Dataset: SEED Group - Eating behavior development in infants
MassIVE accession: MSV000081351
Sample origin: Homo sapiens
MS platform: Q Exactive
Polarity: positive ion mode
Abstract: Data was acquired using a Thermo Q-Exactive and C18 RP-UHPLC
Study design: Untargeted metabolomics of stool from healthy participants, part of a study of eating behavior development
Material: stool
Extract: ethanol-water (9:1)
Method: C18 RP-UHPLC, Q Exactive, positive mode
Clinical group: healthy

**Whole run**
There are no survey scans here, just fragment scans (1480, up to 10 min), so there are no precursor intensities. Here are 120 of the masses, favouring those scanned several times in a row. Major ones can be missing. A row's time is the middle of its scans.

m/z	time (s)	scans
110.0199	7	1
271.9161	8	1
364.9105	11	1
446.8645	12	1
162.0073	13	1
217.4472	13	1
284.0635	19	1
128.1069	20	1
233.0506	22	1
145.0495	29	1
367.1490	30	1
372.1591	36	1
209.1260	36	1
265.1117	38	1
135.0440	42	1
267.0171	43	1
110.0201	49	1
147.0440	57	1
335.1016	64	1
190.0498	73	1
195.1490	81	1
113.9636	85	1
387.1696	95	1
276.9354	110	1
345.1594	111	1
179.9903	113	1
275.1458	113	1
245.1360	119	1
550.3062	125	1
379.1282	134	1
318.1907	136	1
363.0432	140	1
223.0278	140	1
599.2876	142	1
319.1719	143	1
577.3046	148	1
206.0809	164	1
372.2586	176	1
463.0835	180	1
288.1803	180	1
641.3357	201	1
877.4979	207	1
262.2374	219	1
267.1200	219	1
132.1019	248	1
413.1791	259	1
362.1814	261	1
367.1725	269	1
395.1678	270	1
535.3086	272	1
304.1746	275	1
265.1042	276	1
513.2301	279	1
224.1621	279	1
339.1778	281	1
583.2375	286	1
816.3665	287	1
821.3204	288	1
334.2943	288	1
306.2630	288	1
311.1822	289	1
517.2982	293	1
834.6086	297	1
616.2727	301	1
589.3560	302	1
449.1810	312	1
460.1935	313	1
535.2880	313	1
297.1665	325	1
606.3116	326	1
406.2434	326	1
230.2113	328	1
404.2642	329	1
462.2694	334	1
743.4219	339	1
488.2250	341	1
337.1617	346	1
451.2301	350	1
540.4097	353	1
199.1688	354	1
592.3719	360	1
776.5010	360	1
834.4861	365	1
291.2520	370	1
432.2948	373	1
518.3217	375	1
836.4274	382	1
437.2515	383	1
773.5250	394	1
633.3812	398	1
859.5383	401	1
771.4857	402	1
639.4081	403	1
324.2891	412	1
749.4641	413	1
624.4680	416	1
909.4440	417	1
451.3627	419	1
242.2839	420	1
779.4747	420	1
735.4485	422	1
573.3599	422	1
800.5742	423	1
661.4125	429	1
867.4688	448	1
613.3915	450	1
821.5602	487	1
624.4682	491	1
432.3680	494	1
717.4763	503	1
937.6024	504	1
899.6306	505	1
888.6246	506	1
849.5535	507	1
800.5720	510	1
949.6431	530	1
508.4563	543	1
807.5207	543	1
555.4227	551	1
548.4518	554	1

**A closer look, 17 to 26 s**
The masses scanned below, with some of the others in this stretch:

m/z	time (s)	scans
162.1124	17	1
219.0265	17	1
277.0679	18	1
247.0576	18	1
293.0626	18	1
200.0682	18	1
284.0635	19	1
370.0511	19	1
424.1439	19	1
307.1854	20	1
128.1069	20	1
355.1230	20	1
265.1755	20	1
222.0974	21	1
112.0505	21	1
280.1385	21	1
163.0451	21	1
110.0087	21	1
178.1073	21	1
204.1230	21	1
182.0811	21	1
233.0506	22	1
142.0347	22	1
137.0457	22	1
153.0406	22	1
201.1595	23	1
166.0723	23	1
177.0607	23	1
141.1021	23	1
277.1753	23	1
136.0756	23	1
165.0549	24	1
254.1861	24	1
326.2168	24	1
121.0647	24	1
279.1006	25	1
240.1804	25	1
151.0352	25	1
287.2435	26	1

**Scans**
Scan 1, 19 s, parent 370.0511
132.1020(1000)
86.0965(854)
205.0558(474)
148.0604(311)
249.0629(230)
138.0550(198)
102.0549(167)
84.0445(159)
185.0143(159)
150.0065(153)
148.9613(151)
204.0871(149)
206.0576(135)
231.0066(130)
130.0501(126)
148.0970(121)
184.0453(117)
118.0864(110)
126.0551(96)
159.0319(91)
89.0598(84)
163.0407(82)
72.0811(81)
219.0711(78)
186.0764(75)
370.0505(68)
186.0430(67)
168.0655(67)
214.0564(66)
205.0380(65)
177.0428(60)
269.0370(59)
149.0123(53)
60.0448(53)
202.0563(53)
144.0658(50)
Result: By mass alone: 168.0655 C8H10NO3+, 148.0970 C6H14NO3+, 148.0604 C5H10NO4+, 144.0658 C6H10NO3+, 138.0550 C7H8NO2+, 132.1020 C6H14NO2+, 130.0501 C5H8NO3+, 126.0551 C6H8NO2+, 118.0864 C5H12NO2+, 102.0549 C4H8NO2+, 89.0598 C4H9O2+, 86.0965 C5H12N+, 84.0445 C4H6NO+, 72.0811 C4H10N+, 60.0448 C2H6NO+. Often a marker: 86.0965 (leucine or isoleucine immonium), 84.0445 (glutamate or glutamine fragment); isomers are possible.

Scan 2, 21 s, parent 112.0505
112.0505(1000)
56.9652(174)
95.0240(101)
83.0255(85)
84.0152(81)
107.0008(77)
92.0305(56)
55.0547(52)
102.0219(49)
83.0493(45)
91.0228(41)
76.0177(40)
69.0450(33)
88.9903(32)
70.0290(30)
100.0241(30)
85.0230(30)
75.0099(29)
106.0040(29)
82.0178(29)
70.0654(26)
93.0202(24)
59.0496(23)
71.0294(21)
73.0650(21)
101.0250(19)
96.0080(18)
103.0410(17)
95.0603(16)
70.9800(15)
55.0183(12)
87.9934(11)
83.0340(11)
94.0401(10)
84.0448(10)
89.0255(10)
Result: C4H6N3O+; most likely C4H5N3O as [M+H]+. No structure assigned.

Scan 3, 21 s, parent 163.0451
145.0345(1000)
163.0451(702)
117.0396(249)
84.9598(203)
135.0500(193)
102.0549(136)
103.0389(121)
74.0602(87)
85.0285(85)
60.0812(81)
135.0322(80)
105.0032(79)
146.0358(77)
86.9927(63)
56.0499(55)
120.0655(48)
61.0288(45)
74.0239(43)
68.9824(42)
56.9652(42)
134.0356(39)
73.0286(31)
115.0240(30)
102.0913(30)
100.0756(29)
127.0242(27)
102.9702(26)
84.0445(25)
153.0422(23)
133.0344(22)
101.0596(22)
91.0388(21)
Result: Mass differences fit H2O to 145.0345, CO to 135.0500, CH2O2 to 117.0396.

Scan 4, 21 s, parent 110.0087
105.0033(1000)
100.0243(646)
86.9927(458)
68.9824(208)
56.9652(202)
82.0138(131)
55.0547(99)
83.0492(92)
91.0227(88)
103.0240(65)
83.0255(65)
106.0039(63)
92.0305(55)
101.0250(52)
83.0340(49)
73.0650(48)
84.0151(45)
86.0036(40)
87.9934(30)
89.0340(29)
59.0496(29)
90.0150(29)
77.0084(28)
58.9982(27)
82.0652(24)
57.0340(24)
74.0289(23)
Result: Likely magnesium adduct ion: MgC3H4NO2+.

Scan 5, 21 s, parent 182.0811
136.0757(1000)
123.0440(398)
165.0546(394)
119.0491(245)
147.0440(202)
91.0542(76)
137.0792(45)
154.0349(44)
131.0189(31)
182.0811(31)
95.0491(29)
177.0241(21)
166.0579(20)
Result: Putatively Tyrosine (C9H11NO3, [M+H]+): NC(Cc1ccc(O)cc1)C(=O)O.
Annotated peaks: 91.0542 C7H7+ (C2H5NO3 lost) | 95.0491 C6H7O+ (C3H5NO2 lost) | 119.0491 C8H7O+ (CH5NO2 lost) | 123.0440 C7H7O2+ (C2H5NO lost) | 136.0757 C8H10NO+ (CH2O2 lost) | 147.0440 C9H7O2+ (H2O + NH3 lost) | 165.0546 C9H9O3+ (NH3 lost) | 182.0811 C9H12NO3+ (precursor)

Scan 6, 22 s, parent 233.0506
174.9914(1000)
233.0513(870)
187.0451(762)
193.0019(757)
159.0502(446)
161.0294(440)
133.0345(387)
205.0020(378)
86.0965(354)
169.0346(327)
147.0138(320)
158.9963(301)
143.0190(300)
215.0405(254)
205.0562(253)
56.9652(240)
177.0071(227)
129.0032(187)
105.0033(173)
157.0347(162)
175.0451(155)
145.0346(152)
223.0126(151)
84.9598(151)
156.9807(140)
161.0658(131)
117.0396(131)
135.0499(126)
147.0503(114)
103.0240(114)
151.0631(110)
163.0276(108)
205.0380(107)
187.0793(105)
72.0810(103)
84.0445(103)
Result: Mass differences fit H2O to 215.0405, CH2O2 to 187.0451, CH2O2 + H2O to 169.0346, C2H2O3 to 159.0502.

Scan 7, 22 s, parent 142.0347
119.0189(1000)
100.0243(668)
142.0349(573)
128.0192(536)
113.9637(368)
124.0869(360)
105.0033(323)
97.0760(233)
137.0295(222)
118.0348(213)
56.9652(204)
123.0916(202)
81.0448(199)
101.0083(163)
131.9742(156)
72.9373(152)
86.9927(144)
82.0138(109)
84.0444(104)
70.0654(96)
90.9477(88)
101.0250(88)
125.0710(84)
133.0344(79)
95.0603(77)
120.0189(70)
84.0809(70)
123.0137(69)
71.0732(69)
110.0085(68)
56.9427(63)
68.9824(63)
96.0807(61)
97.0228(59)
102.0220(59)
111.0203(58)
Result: Likely magnesium adduct ion: MgC4H8NO3+.

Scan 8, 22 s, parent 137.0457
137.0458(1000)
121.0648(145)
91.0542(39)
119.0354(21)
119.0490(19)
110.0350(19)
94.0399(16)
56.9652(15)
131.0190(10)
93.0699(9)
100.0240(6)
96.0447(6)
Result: The ion is C5H5N4O+.

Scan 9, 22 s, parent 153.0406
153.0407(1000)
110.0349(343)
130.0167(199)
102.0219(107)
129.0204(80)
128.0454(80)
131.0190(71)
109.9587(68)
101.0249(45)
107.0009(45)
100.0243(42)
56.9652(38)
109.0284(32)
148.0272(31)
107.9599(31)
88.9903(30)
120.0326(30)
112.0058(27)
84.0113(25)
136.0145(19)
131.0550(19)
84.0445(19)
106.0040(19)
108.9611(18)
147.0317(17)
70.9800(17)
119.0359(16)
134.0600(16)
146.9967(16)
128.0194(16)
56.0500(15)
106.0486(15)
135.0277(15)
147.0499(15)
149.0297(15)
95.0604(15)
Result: C5H5N4O2+; most likely C5H4N4O2 as [M+H]+. No structure assigned.

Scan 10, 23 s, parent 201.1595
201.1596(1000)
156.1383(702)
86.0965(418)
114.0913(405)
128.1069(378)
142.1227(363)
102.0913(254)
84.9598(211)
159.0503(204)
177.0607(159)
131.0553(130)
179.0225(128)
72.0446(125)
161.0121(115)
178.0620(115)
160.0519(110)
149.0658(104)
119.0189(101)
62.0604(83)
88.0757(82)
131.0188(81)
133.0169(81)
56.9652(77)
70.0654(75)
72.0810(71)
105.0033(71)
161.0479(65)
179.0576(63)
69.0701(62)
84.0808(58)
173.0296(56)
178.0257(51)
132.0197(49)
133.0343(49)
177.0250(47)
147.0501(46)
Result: C10H21N2O2+; most likely C10H20N2O2 as [M+H]+. No structure assigned.
Annotated peaks: 62.0604 C2H8NO+ | 69.0701 C5H9+ | 70.0654 C4H8N+ | 72.0446 C3H6NO+ | 72.0810 C4H10N+ | 84.0808 C5H10N+ | 86.0965 C5H12N+ | 88.0757 C4H10NO+ | 102.0913 C5H12NO+ (C5H9NO lost) | 114.0913 C6H12NO+ (C4H9NO lost) | 128.1069 C7H14NO+ (C3H7NO lost) | 142.1227 C8H16NO+ (C2H5NO lost) | 156.1383 C9H18NO+ (CH3NO lost) | 201.1596 C10H21N2O2+ (precursor)

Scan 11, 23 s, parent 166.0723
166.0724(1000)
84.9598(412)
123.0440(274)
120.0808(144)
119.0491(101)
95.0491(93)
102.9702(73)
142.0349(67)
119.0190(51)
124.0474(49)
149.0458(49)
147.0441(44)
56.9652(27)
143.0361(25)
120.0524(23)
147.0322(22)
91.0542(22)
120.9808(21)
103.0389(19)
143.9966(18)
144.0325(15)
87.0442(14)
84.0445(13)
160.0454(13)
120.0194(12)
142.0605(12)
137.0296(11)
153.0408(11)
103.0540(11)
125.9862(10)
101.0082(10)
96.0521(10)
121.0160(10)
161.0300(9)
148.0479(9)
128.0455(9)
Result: C6H8N5O+; most likely C6H7N5O as [M+H]+. No structure assigned.

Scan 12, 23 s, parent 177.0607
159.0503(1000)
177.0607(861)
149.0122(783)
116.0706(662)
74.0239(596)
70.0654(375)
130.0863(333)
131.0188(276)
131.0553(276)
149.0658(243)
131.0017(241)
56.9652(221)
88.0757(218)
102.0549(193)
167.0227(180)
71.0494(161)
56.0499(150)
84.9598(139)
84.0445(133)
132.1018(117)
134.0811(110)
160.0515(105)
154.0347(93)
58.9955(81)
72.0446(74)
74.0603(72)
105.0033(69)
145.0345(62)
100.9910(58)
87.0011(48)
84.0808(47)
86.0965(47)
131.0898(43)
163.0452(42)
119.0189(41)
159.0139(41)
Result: Mass differences fit H2O to 159.0503, CO to 149.0658, CH2O2 to 131.0553, C2H6O to 131.0188. By mass alone: 74.0239 C2H4NO2+.

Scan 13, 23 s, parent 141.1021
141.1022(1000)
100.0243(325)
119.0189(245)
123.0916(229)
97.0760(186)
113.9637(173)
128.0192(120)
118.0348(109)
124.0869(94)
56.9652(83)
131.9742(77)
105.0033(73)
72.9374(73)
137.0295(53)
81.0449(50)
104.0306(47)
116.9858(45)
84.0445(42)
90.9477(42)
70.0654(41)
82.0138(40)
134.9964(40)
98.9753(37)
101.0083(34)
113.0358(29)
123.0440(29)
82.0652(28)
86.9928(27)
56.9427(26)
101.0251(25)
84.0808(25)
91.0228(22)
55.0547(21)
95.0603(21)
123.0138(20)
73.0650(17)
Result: C7H13N2O+; most likely C7H12N2O as [M+H]+. No structure assigned.

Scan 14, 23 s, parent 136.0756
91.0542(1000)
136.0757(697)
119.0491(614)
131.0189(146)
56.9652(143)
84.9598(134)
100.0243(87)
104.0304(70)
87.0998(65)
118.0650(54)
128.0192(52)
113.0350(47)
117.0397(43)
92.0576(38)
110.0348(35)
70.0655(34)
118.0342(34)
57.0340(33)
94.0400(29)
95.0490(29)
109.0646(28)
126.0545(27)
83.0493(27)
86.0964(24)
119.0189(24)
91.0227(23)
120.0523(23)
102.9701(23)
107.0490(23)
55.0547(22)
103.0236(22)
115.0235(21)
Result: The ion is C8H10NO+. This scan alone may not settle the call.
Annotated peaks: 91.0542 C7H7+ (CH3NO lost) | 118.0650 C8H8N+ (H2O lost) | 119.0491 C8H7O+ (NH3 lost) | 136.0757 C8H10NO+ (precursor)

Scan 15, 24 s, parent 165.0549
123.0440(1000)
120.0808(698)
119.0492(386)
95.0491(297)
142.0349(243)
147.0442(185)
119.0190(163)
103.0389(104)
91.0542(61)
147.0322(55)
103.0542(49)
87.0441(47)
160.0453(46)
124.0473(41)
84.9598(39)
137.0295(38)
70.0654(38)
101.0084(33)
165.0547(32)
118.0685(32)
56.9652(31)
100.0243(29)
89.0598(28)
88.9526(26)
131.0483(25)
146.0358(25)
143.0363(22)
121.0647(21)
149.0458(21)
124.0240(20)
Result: Appears at about the same time as scan 5, and the two masses fit one molecule, C9H11NO3, as [M+H]+ there and [M+H-NH3]+ here. From this scan alone: Mass differences fit H2O to 147.0442, C2H2O to 123.0440, CH2O2 to 119.0492. By mass alone: 123.0440 C7H7O2+, 95.0491 C6H7O+, 91.0542 C7H7+.

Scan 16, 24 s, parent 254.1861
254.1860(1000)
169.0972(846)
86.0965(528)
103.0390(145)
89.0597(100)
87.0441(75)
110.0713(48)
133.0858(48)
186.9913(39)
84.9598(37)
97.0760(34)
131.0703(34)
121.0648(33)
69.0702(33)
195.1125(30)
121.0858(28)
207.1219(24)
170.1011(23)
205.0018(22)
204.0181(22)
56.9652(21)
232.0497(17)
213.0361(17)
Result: Ion formula probably C13H24N3O2+.
Annotated peaks: 86.0965 C5H12N+ | 87.0441 C4H7O2+ | 97.0760 C5H9N2+ | 110.0713 C5H8N3+ | 169.0972 C8H13N2O2+ (C5H11N lost) | 254.1860 C13H24N3O2+ (precursor)

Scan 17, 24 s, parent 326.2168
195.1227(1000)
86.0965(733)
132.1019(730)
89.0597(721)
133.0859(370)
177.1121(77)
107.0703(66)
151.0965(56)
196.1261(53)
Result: Ion formula probably C14H32NO7+. This ion alone may not settle the call.
Annotated peaks: 86.0965 C5H12N+ | 89.0597 C4H9O2+ | 107.0703 C4H11O3+ | 132.1019 C6H14NO2+ | 151.0965 C6H15O4+ | 177.1121 C8H17O4+ | 195.1227 C8H19O5+

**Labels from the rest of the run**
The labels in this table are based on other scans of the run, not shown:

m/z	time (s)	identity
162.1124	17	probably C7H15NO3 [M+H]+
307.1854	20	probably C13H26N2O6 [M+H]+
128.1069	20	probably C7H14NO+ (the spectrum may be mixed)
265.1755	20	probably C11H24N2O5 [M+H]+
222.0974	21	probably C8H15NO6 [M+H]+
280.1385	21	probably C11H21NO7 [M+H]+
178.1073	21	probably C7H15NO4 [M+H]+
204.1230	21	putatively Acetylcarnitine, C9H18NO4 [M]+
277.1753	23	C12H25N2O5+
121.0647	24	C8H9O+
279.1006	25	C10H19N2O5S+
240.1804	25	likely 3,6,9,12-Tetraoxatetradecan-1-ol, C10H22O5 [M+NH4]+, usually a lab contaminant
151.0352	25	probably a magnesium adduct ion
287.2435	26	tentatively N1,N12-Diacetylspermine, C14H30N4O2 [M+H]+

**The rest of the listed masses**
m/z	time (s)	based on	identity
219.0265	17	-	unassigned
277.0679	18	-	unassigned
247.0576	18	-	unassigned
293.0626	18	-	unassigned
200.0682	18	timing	probably [M+K]+ of the molecule that gives 162.1124 (C7H15NO3)
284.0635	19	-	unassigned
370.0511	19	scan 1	unassigned
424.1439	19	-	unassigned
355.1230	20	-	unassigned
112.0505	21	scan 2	probably C4H5N3O [M+H]+
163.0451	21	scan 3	unassigned
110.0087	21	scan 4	probably a magnesium adduct ion
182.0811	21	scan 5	putatively Tyrosine, C9H11NO3 [M+H]+
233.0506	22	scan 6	unassigned
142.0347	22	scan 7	probably a magnesium adduct ion
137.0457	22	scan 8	probably C5H5N4O+
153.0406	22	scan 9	probably C5H4N4O2 [M+H]+
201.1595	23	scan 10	probably C10H20N2O2 [M+H]+
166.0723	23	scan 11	probably C6H7N5O [M+H]+
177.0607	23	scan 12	unassigned
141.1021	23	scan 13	probably C7H12N2O [M+H]+
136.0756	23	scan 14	probably C8H10NO+
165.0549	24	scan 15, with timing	probably [M+H-NH3]+ of the molecule that gives 182.0811 (putatively Tyrosine)
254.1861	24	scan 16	tentatively C13H24N3O2+
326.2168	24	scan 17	tentatively C14H32NO7+

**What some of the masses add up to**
- At 17 s, 2 masses probably come from one molecule, C7H15NO3: 162.1124 [M+H]+ and 200.0682 [M+K]+.
- At 21 s, 2 masses probably come from one molecule, putatively Tyrosine (C9H11NO3): 182.0811 [M+H]+ and 165.0549 [M+H-NH3]+.